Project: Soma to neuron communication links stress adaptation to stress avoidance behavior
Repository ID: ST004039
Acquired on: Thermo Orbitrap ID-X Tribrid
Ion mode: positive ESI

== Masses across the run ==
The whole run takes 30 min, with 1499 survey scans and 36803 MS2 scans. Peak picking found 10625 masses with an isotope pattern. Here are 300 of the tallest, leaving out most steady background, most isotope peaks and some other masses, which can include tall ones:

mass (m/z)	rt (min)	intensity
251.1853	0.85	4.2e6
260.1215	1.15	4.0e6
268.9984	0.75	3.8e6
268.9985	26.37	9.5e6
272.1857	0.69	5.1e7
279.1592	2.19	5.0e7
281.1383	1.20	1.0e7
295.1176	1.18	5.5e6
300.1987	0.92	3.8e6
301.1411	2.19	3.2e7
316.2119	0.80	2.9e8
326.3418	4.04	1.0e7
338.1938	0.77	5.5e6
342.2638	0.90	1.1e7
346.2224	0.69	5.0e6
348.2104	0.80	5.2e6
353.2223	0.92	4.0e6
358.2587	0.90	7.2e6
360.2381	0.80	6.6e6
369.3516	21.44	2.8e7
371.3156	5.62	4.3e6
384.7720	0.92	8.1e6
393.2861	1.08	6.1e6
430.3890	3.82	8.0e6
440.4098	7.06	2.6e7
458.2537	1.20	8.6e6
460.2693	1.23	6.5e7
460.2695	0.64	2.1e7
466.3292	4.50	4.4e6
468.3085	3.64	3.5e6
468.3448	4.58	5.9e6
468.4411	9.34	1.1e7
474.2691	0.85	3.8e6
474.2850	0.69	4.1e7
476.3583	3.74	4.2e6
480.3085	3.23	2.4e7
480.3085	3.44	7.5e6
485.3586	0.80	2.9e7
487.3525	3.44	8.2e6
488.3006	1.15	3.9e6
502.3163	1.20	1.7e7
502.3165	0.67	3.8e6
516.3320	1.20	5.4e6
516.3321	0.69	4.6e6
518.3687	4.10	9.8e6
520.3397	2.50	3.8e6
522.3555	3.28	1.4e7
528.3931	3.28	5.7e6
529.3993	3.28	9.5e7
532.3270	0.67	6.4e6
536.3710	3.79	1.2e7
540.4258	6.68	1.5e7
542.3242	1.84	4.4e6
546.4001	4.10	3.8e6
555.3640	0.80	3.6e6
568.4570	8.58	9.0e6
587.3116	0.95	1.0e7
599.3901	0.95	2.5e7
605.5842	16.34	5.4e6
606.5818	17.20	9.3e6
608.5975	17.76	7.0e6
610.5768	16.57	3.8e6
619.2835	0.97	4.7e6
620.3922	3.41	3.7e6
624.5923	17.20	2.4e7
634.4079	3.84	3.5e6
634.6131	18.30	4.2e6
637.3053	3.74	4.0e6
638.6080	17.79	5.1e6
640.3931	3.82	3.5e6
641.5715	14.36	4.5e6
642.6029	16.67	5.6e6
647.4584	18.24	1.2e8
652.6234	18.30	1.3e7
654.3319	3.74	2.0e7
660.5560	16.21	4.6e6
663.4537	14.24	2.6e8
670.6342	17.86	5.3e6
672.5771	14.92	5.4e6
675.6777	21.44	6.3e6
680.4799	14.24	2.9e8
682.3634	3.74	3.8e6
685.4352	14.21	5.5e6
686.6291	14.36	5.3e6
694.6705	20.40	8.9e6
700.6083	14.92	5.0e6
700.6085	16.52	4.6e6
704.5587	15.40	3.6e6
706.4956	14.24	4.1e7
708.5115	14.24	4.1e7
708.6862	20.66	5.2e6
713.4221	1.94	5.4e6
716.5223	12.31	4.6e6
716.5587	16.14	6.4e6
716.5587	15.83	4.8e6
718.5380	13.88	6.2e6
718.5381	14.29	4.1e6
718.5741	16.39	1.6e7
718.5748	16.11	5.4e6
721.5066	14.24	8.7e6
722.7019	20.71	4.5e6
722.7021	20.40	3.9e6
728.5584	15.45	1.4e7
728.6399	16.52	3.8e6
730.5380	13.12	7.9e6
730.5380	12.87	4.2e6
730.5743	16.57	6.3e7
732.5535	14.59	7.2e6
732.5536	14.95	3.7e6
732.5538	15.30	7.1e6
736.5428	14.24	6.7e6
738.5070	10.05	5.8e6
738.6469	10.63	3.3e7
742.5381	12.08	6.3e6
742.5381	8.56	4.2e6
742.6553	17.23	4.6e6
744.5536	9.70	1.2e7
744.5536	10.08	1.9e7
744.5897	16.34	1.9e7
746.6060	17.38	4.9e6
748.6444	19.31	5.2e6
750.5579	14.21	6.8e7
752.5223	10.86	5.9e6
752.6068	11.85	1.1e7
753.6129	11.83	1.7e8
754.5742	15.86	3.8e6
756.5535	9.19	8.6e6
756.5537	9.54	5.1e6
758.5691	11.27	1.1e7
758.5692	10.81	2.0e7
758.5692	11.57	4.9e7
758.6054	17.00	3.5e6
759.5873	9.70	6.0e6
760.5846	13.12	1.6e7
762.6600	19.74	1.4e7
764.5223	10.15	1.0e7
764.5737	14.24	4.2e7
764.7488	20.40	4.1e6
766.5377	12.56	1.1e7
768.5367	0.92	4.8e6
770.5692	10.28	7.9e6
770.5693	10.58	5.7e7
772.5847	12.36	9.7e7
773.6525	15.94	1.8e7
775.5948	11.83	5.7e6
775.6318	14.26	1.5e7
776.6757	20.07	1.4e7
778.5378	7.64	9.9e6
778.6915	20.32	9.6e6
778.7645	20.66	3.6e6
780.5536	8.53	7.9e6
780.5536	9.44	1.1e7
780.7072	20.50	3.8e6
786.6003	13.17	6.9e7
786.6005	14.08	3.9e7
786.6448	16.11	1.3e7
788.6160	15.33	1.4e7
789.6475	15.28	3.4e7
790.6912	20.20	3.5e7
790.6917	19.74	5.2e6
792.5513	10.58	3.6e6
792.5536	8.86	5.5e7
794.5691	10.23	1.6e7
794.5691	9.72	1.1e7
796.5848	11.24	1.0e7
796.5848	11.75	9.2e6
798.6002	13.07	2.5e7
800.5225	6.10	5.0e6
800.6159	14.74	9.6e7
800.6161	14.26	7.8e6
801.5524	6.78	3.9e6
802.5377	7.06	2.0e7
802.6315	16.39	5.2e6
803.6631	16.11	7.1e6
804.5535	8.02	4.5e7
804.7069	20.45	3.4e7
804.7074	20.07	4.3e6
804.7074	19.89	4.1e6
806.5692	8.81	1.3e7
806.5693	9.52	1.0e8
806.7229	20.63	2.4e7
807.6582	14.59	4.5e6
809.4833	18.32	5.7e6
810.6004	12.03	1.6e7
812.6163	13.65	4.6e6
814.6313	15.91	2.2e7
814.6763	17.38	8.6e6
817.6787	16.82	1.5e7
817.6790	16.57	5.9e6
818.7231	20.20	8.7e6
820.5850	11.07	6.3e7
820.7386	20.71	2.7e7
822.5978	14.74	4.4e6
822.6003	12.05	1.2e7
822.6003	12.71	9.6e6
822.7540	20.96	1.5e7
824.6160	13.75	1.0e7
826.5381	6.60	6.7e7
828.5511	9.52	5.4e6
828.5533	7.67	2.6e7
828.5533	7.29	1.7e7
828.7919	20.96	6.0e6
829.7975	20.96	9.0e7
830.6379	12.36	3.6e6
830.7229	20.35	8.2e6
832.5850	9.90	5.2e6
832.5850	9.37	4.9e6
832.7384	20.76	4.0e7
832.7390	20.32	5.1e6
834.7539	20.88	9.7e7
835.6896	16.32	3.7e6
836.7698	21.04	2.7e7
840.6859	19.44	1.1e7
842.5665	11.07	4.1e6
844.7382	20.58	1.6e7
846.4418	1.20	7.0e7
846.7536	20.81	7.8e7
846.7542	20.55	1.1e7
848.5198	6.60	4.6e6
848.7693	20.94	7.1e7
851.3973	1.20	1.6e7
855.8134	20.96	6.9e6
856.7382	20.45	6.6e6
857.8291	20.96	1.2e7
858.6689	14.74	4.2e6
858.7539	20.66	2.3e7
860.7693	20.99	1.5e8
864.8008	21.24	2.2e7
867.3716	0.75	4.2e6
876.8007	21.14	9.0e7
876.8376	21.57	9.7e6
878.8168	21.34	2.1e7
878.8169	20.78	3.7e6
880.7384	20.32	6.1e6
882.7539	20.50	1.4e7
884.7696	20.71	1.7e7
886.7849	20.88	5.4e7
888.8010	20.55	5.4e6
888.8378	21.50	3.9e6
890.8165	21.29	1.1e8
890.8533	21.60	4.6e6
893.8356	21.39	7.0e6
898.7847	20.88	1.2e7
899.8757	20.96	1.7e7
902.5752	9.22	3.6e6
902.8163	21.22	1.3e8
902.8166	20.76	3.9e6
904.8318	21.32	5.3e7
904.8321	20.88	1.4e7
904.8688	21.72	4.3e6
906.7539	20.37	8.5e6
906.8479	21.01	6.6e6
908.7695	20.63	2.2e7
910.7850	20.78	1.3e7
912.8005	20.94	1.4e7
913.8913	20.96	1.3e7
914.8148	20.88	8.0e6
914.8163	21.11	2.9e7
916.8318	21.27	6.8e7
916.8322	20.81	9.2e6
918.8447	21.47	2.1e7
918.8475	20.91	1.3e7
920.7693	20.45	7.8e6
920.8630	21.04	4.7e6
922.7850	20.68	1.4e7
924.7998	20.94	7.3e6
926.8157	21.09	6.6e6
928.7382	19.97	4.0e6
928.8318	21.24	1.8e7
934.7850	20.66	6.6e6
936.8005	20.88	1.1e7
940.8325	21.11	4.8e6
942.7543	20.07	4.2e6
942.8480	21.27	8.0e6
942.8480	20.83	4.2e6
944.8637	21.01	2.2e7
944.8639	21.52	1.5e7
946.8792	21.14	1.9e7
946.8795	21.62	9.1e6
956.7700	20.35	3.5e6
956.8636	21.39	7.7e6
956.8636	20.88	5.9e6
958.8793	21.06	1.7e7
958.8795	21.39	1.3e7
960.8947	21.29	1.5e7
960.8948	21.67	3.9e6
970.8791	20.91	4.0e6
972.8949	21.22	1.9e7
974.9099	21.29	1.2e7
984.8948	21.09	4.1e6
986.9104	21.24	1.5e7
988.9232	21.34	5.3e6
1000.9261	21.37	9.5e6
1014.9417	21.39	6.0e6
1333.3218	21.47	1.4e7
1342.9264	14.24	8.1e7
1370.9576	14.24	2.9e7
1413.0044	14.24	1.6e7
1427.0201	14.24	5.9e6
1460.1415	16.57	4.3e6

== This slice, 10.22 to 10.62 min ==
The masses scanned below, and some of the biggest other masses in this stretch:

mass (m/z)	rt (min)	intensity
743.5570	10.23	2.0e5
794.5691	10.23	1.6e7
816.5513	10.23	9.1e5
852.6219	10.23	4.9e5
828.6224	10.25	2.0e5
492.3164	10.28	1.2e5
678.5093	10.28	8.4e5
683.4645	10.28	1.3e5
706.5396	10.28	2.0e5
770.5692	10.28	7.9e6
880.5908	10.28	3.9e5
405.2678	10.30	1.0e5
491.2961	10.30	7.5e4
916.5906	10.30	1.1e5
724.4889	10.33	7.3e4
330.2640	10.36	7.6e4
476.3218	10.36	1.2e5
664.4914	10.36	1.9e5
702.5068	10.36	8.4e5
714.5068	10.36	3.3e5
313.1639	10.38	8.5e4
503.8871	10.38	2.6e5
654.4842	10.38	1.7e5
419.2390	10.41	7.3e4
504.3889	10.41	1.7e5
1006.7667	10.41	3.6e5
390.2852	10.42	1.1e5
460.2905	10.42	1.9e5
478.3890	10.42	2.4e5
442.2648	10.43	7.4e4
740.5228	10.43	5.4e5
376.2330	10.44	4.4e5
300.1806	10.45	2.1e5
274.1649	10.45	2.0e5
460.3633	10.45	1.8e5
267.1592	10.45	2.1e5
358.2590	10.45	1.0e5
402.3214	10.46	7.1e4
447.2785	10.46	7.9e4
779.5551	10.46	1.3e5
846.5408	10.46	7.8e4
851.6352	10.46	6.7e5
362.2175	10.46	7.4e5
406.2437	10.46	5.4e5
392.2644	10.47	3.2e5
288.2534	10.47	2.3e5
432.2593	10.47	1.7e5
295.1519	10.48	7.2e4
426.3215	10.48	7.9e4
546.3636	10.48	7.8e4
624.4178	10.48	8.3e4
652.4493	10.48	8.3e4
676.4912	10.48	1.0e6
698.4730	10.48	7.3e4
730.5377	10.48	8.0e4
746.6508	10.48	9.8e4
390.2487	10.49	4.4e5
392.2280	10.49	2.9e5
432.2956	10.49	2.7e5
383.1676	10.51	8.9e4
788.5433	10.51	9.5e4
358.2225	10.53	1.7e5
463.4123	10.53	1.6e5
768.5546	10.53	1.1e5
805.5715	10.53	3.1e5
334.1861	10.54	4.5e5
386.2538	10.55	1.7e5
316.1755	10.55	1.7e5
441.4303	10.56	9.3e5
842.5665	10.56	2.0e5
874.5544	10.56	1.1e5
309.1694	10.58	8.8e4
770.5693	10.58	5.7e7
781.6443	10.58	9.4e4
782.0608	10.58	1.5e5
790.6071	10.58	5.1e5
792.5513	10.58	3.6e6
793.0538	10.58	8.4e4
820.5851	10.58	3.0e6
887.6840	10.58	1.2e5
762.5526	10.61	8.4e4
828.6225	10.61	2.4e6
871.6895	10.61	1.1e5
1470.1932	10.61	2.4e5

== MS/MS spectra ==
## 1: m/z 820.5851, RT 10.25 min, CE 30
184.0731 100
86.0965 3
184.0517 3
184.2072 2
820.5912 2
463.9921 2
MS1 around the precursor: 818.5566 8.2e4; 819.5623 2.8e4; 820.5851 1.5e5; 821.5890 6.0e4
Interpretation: Composition C47H83NO8P+; not identified further. Confidence 0.99. Class: Glycerophospholipids.
Assigned peaks:
- 820.5912 C47H83NO8P+ (precursor)
- 184.0731 C5H15NO4P+

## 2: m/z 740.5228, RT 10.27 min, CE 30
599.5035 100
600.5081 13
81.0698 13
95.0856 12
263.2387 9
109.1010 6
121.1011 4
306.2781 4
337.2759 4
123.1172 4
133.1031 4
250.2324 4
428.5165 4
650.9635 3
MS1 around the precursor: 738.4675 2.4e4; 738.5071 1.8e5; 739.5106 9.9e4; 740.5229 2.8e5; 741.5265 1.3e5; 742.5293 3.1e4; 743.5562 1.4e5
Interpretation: Lipid: PE 36:4 (C41H74NO8P, [M+H]+).
Assigned peaks:
- 599.5035 C39H67O4+
- 306.2781 C20H36NO+
- 123.1172 C9H15+
- 121.1011 C9H13+
- 109.1010 C8H13+
- 95.0856 C7H11+
- 81.0698 C6H9+

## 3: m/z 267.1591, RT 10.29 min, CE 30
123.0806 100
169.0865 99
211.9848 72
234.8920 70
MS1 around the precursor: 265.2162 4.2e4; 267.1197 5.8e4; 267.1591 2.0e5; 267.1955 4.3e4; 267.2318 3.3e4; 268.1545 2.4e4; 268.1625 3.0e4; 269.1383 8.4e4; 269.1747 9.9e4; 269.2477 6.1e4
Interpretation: Composition C15H23O4+; not identified further. Confidence 0.98.
Assigned peaks:
- 169.0865 C9H13O3+ (loss of C6H10O)
- 123.0806 C8H11O+

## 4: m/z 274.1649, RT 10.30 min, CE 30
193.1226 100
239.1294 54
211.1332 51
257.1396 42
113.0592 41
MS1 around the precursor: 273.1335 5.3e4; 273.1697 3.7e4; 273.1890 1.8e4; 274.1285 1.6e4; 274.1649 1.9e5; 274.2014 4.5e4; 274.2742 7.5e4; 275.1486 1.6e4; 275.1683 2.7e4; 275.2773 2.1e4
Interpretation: Composition C13H24NO5+; not identified further. Confidence 0.97.
Assigned peaks:
- 211.1332 C12H19O3+ (loss of CH5NO2)
- 193.1226 C12H17O2+
- 113.0592 C6H9O2+

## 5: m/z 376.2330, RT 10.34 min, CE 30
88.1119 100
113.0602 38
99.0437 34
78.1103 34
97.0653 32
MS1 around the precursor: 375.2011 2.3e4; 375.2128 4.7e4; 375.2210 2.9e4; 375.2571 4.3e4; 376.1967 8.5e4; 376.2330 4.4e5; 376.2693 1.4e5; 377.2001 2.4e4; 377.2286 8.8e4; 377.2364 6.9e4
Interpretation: Ion formula probably C18H34NO7+. A better scan would help confirm this. Confidence 0.87.
Assigned peaks:
- 113.0602 C6H9O2+
- 99.0437 C5H7O2+
- 97.0653 C6H9O+
- 88.1119 C5H14N+

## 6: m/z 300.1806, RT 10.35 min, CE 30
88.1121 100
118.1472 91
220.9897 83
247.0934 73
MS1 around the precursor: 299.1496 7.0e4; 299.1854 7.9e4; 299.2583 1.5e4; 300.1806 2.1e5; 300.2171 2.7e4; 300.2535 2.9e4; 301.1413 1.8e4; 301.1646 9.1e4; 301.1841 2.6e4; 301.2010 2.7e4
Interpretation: Ion formula probably C15H26NO5+. Some main peaks are unassigned, so the spectrum may be mixed.

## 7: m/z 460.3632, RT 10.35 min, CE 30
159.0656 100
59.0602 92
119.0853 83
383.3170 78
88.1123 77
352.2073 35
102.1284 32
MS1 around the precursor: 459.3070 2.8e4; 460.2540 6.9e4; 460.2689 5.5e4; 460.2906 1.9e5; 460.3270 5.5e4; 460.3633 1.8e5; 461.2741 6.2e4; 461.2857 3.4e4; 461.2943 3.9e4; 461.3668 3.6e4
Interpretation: Composition C25H50NO6+; not identified further. Confidence 0.95. Class: Glycerolipids. A better scan would help confirm this. The spectrum may be mixed.
Assigned peaks:
- 159.0656 C7H11O4+
- 119.0853 C9H11+

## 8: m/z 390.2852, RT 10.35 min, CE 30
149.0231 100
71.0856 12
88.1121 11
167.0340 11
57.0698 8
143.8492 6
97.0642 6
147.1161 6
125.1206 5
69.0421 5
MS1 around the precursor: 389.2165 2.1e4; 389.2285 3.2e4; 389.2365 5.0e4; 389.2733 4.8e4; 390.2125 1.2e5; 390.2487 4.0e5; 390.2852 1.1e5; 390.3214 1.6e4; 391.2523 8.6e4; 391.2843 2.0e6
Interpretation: Ion formula probably C20H40NO6+. This ion alone may not settle the call. Confidence 0.71. The spectrum may be mixed.
Assigned peaks:
- 167.0340 C8H7O4+
- 149.0231 C8H5O3+
- 147.1161 C11H15+
- 97.0642 C6H9O+
- 88.1121 C5H14N+
- 71.0856 C5H11+
- 57.0698 C4H9+

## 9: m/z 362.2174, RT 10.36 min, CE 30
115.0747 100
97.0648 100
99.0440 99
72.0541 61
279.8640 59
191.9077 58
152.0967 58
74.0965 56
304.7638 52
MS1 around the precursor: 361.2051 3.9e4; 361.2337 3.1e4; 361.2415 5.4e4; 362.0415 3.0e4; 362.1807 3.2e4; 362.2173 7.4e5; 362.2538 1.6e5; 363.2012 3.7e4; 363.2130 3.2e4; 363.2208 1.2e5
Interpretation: Ion formula probably C17H32NO7+. A better scan would help confirm this. Confidence 0.71.
Assigned peaks:
- 115.0747 C6H11O2+
- 99.0440 C5H7O2+
- 97.0648 C6H9O+

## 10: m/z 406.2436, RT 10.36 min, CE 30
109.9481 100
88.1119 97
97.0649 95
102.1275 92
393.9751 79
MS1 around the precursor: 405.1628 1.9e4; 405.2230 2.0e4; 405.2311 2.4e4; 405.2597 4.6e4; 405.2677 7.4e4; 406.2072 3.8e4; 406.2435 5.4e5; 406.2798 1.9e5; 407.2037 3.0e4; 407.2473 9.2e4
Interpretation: Ion formula probably C19H36NO8+. A better scan would help confirm this. Confidence 0.84.
Assigned peaks:
- 102.1275 C6H16N+
- 97.0649 C6H9O+
- 88.1119 C5H14N+

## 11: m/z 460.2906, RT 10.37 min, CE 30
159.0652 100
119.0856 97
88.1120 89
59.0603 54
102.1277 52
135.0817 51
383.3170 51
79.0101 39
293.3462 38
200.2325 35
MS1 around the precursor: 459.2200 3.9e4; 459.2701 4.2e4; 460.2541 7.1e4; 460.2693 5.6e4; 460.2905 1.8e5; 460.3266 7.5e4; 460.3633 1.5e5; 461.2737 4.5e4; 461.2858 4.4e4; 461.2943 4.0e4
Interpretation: Ion formula probably C23H42NO8+. The call may need more than this one scan. Confidence 0.73. The spectrum may be mixed.
Assigned peaks:
- 159.0652 C7H11O4+
- 119.0856 C9H11+

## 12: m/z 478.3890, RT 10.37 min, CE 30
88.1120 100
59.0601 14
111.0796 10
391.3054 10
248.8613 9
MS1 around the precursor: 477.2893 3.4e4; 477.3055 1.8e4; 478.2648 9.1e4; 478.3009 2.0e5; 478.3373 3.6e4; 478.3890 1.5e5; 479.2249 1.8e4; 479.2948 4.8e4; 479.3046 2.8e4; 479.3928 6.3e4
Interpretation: Ion formula probably C29H52NO4+. Confidence 0.72. Class: Steroids and steroid derivatives. The spectrum may be mixed.
Assigned peaks:
- 111.0796 C7H11O+
- 88.1120 C5H14N+

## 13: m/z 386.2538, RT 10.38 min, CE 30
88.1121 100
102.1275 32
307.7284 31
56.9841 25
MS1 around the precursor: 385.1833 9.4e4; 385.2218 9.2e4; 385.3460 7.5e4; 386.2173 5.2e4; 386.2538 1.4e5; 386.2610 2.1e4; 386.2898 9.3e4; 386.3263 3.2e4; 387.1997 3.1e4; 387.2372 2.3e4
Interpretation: Ion formula probably C20H36NO6+. A better scan would help confirm this. Confidence 0.71. The spectrum may be mixed.
Assigned peaks:
- 102.1275 C6H16N+
- 88.1121 C5H14N+

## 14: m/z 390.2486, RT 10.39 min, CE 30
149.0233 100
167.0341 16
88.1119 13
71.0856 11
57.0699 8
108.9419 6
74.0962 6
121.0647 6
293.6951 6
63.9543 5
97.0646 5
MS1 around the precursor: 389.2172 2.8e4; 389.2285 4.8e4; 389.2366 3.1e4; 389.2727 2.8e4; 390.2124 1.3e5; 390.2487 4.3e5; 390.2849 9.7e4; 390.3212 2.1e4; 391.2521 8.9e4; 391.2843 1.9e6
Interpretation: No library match. No formula scored well. Small ions: 121.0647 C8H9O+, 97.0646 C6H9O+, 88.1119 C5H14N+, 74.0962 C4H12N+, 71.0856 C5H11+, 57.0699 C4H9+.

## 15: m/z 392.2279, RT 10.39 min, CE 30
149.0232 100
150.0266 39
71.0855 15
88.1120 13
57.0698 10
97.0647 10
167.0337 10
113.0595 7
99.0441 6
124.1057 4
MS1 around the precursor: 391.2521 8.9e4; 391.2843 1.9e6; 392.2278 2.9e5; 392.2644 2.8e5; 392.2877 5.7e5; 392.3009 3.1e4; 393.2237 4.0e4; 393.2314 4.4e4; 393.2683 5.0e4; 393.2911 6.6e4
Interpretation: Ion formula probably C18H34NO8+. The call may need more than this one scan. Confidence 0.73. The spectrum may be mixed.
Assigned peaks:
- 167.0337 C8H7O4+
- 149.0232 C8H5O3+
- 113.0595 C6H9O2+
- 99.0441 C5H7O2+
- 97.0647 C6H9O+
- 71.0855 C5H11+
- 57.0698 C4H9+

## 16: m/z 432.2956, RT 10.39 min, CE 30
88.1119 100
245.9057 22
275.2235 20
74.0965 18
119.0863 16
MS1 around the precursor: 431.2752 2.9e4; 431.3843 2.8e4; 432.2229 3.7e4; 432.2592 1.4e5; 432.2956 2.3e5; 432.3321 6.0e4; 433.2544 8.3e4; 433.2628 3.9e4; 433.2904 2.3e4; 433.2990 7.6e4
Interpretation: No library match. No formula scored well. Small ions: 88.1119 C5H14N+, 74.0965 C4H12N+. The spectrum may be mixed.

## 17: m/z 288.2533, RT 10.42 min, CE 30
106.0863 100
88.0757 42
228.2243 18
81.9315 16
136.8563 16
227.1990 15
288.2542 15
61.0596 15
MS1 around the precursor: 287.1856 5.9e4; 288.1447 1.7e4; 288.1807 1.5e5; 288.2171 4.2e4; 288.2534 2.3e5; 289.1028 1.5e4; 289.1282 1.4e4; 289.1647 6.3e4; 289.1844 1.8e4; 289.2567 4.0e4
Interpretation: Composition C16H34NO3+; not identified further. A better scan would help confirm this. Confidence 0.97.
Ranked candidates for C16H33NO3 [M+H]+:
- Lauryl diethanolamide, CCCCCCCCCCCC(=O)N(CCO)CCO (29%)
- other (71%)
Assigned peaks:
- 288.2542 C16H34NO3+ (precursor)
- 106.0863 C4H12NO2+
- 88.0757 C4H10NO+

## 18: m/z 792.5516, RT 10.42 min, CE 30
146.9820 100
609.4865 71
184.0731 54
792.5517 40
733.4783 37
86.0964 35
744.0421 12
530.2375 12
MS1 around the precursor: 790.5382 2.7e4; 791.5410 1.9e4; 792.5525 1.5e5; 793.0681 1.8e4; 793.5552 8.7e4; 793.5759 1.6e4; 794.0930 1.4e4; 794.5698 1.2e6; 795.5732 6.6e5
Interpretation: Ion formula probably C43H80NNaO8P+. Confidence 0.57.
Assigned peaks:
- 792.5517 C43H80NNaO8P+ (precursor)
- 733.4783 C40H71NaO8P+ (loss of C3H9N)
- 609.4865 C40H65O4+
- 146.9820 C2H5NaO4P+
- 86.0964 C5H12N+

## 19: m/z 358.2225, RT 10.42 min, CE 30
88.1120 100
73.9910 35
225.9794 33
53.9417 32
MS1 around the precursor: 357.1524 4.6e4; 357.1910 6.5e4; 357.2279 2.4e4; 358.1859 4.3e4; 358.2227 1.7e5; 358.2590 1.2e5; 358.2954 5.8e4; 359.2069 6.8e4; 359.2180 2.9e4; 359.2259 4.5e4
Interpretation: Ion formula probably C18H32NO6+. This ion alone may not settle the call. Confidence 0.82. The spectrum may be mixed.
Assigned peaks:
- 88.1120 C5H14N+

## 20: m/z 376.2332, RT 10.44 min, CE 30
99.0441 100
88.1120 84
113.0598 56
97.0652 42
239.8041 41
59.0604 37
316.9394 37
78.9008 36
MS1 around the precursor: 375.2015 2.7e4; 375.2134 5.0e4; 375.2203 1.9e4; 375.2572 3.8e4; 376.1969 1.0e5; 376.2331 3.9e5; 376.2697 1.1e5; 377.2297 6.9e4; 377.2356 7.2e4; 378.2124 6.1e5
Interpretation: Ion formula probably C18H34NO7+. A better scan would help confirm this. Confidence 0.87.
Assigned peaks:
- 113.0598 C6H9O2+
- 99.0441 C5H7O2+
- 97.0652 C6H9O+
- 88.1120 C5H14N+

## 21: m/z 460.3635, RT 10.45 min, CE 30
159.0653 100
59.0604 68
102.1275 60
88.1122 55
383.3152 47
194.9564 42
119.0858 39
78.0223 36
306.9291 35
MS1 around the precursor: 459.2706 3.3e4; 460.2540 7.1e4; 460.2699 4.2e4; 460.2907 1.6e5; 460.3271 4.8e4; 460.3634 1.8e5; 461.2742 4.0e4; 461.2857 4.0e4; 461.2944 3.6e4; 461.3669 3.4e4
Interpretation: Ion formula probably C25H50NO6+. Confidence 0.80. The spectrum may be mixed.
Assigned peaks:
- 383.3152 C23H43O4+ (loss of C2H7NO2)
- 159.0653 C7H11O4+
- 119.0858 C9H11+

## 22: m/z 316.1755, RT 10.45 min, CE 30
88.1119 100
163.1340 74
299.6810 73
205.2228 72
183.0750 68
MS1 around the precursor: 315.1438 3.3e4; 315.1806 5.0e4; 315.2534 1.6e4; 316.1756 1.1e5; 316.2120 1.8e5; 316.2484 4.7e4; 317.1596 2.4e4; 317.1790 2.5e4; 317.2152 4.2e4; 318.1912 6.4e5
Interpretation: Composition C15H26NO6+; not identified further. A better scan would help confirm this. The spectrum may be mixed.

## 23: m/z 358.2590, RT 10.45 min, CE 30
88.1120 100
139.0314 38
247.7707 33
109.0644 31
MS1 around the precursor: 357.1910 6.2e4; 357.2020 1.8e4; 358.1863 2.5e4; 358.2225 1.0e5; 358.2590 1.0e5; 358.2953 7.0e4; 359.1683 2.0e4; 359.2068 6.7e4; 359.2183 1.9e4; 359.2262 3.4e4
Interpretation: Ion formula probably C19H36NO5+. A better scan would help confirm this. Confidence 0.88. The spectrum may be mixed.
Assigned peaks:
- 109.0644 C7H9O+
- 88.1120 C5H14N+

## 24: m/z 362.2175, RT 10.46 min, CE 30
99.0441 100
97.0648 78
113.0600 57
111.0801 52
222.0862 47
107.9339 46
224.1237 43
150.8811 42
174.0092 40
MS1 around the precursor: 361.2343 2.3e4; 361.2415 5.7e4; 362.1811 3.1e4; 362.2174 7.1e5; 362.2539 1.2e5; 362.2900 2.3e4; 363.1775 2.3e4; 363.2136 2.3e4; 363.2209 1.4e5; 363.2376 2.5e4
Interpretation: Ion formula probably C17H32NO7+. A better scan would help confirm this. Confidence 0.89.
Assigned peaks:
- 113.0600 C6H9O2+
- 111.0801 C7H11O+
- 99.0441 C5H7O2+
- 97.0648 C6H9O+

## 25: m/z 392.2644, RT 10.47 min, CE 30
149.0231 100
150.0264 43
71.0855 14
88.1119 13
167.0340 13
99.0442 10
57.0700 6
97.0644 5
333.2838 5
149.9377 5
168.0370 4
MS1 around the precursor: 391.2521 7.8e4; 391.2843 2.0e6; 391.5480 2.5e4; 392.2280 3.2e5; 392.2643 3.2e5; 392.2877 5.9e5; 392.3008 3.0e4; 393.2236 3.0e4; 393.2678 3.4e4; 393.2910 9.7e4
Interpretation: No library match. No formula scored well. Small ions: 99.0442 C5H7O2+, 97.0644 C6H9O+, 88.1119 C5H14N+, 71.0855 C5H11+, 57.0700 C4H9+. The spectrum may be mixed.

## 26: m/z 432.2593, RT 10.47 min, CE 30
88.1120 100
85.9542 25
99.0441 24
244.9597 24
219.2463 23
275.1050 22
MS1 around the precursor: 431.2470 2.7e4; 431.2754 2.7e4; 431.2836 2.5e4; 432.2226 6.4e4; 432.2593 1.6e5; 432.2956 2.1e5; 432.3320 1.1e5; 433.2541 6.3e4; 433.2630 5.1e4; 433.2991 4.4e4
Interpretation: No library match. No formula scored well. Small ions: 99.0441 C5H7O2+, 88.1120 C5H14N+. The spectrum may be mixed.

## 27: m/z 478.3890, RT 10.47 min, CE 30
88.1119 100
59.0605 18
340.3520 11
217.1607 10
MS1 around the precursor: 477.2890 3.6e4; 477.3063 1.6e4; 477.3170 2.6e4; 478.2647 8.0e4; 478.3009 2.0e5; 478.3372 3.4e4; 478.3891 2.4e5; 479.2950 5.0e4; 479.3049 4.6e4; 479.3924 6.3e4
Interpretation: Ion formula probably C29H52NO4+. Confidence 0.74. Class: Steroids and steroid derivatives. The spectrum may be mixed.
Assigned peaks:
- 88.1119 C5H14N+

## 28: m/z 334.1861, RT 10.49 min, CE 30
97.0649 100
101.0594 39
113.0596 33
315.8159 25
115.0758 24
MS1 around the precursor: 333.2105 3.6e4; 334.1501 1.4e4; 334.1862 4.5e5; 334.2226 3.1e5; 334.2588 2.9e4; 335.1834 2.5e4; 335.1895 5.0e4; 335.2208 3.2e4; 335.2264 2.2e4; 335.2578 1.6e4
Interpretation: Ion formula probably C15H28NO7+. Confidence 0.85.
Assigned peaks:
- 115.0758 C6H11O2+
- 113.0596 C6H9O2+
- 101.0594 C5H9O2+
- 97.0649 C6H9O+

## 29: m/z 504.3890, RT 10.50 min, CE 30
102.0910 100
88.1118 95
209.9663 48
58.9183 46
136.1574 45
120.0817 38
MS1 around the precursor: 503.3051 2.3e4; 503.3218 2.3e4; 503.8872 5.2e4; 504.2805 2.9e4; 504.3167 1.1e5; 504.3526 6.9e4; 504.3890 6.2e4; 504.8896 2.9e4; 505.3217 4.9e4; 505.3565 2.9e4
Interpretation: Ion formula probably C25H55NNaO7+. This ion alone may not settle the call. Confidence 0.58. The spectrum may be mixed.
Assigned peaks:
- 102.0910 C5H12NO+
- 88.1118 C5H14N+

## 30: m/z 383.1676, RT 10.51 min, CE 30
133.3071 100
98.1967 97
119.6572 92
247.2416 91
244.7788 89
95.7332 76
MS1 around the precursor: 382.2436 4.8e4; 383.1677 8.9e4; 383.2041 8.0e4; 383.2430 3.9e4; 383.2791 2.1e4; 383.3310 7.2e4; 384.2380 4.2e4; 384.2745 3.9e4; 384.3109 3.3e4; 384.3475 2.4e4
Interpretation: Ion formula probably C17H28NaO8+. This ion alone may not settle the call. Some main peaks are unassigned, so the spectrum may be mixed. The spectrum may be mixed.

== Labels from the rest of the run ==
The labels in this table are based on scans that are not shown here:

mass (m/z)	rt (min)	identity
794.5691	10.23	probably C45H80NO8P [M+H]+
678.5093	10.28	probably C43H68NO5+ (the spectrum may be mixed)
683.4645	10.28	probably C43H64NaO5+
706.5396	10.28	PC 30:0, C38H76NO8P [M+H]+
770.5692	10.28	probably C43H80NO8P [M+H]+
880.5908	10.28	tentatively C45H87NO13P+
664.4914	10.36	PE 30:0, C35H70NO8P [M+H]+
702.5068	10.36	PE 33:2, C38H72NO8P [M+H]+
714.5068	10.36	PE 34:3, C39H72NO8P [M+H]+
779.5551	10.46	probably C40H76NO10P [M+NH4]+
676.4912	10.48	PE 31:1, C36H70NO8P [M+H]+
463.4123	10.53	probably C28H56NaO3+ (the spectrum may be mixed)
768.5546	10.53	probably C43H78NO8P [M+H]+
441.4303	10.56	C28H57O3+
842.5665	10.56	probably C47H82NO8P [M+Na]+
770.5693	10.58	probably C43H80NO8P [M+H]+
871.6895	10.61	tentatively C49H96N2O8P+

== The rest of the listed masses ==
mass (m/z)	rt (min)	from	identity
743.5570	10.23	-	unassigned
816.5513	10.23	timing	probably [M+Na]+ of the molecule that gives 794.5691 (C45H80NO8P)
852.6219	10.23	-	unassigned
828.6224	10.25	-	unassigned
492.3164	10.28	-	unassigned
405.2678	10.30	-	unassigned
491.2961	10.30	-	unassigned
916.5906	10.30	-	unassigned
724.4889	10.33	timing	probably [M+Na]+ of the molecule that gives 702.5068 (PE 33:2)
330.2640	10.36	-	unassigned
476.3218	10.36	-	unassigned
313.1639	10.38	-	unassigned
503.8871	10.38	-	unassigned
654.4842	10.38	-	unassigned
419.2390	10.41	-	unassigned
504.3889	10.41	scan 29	tentatively C25H55NNaO7+ (the spectrum may be mixed)
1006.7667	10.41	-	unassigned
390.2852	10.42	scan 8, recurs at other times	tentatively C20H40NO6+ (the spectrum may be mixed) (perhaps background, or a peak's tail)
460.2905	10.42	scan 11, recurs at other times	tentatively C23H42NO8+ (the spectrum may be mixed) (perhaps background, or a peak's tail)
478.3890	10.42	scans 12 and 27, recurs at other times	tentatively C29H52NO4+ (the spectrum may be mixed) (perhaps background, or a peak's tail)
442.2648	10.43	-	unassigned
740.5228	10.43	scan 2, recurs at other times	PE 36:4, C41H74NO8P [M+H]+ (perhaps background, or a peak's tail)
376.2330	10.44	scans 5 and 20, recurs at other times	tentatively C18H34NO7+ (perhaps background, or a peak's tail)
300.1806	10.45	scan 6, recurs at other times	tentatively C15H26NO5+ (the spectrum may be mixed) (perhaps background, or a peak's tail)
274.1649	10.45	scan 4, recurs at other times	C13H24NO5+ (perhaps background, or a peak's tail)
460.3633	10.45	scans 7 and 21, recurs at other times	probably C25H50NO6+ (the spectrum may be mixed) (perhaps background, or a peak's tail)
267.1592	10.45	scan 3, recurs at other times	C15H23O4+ (perhaps background, or a peak's tail)
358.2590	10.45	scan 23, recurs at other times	tentatively C19H36NO5+ (the spectrum may be mixed) (perhaps background, or a peak's tail)
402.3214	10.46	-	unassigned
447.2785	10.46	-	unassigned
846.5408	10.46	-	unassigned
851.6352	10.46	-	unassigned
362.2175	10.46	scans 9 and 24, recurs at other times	tentatively C17H32NO7+ (perhaps background, or a peak's tail)
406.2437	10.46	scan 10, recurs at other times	tentatively C19H36NO8+ (perhaps background, or a peak's tail)
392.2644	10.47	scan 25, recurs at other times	unassigned (perhaps background, or a peak's tail)
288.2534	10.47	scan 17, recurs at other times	probably C16H34NO3+ (perhaps background, or a peak's tail)
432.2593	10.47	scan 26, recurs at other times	unassigned (perhaps background, or a peak's tail)
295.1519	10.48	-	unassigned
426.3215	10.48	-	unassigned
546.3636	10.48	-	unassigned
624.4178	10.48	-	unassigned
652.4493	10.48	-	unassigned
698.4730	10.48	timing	probably [M+Na]+ of the molecule that gives 676.4912 (PE 31:1)
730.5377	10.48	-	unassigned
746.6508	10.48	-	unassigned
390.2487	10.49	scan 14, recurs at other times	unassigned (perhaps background, or a peak's tail)
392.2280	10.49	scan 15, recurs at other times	tentatively C18H34NO8+ (the spectrum may be mixed) (perhaps background, or a peak's tail)
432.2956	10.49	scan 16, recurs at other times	unassigned (perhaps background, or a peak's tail)
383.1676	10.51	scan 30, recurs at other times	tentatively C17H28NaO8+ (the spectrum may be mixed) (perhaps background, or a peak's tail)
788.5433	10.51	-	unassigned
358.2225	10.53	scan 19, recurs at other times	tentatively C18H32NO6+ (the spectrum may be mixed) (perhaps background, or a peak's tail)
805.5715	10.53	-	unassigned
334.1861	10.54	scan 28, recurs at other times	tentatively C15H28NO7+ (perhaps background, or a peak's tail)
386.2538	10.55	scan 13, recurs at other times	tentatively C20H36NO6+ (the spectrum may be mixed) (perhaps background, or a peak's tail)
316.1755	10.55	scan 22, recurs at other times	probably C15H26NO6+ (the spectrum may be mixed) (perhaps background, or a peak's tail)
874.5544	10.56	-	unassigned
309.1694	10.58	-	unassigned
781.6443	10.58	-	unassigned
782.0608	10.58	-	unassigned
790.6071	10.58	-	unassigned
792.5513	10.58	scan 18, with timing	probably [M+Na]+ of the molecule that gives 770.5693 (C43H80NO8P)
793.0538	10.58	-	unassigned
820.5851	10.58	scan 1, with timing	probably [M+H]+ of the molecule that gives 842.5665 (C47H82NO8P)
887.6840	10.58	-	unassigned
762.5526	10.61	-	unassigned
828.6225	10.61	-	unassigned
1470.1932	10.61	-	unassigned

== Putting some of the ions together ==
- At 10.23 min, 2 masses probably come from one molecule, C45H80NO8P: 794.5691 [M+H]+ and 816.5513 [M+Na]+.
- At 10.36 min, 2 masses probably come from one molecule, PE 33:2 (C38H72NO8P): 702.5068 [M+H]+ and 724.4889 [M+Na]+.
- At 10.48 min, 2 masses probably come from one molecule, PE 31:1 (C36H70NO8P): 676.4912 [M+H]+ and 698.4730 [M+Na]+.
- At 10.56 min, 2 masses probably come from one molecule, C47H82NO8P: 842.5665 [M+Na]+ and 820.5851 [M+H]+.
- At 10.58 min, 2 masses probably come from one molecule, C43H80NO8P: 770.5693 [M+H]+ and 792.5513 [M+Na]+.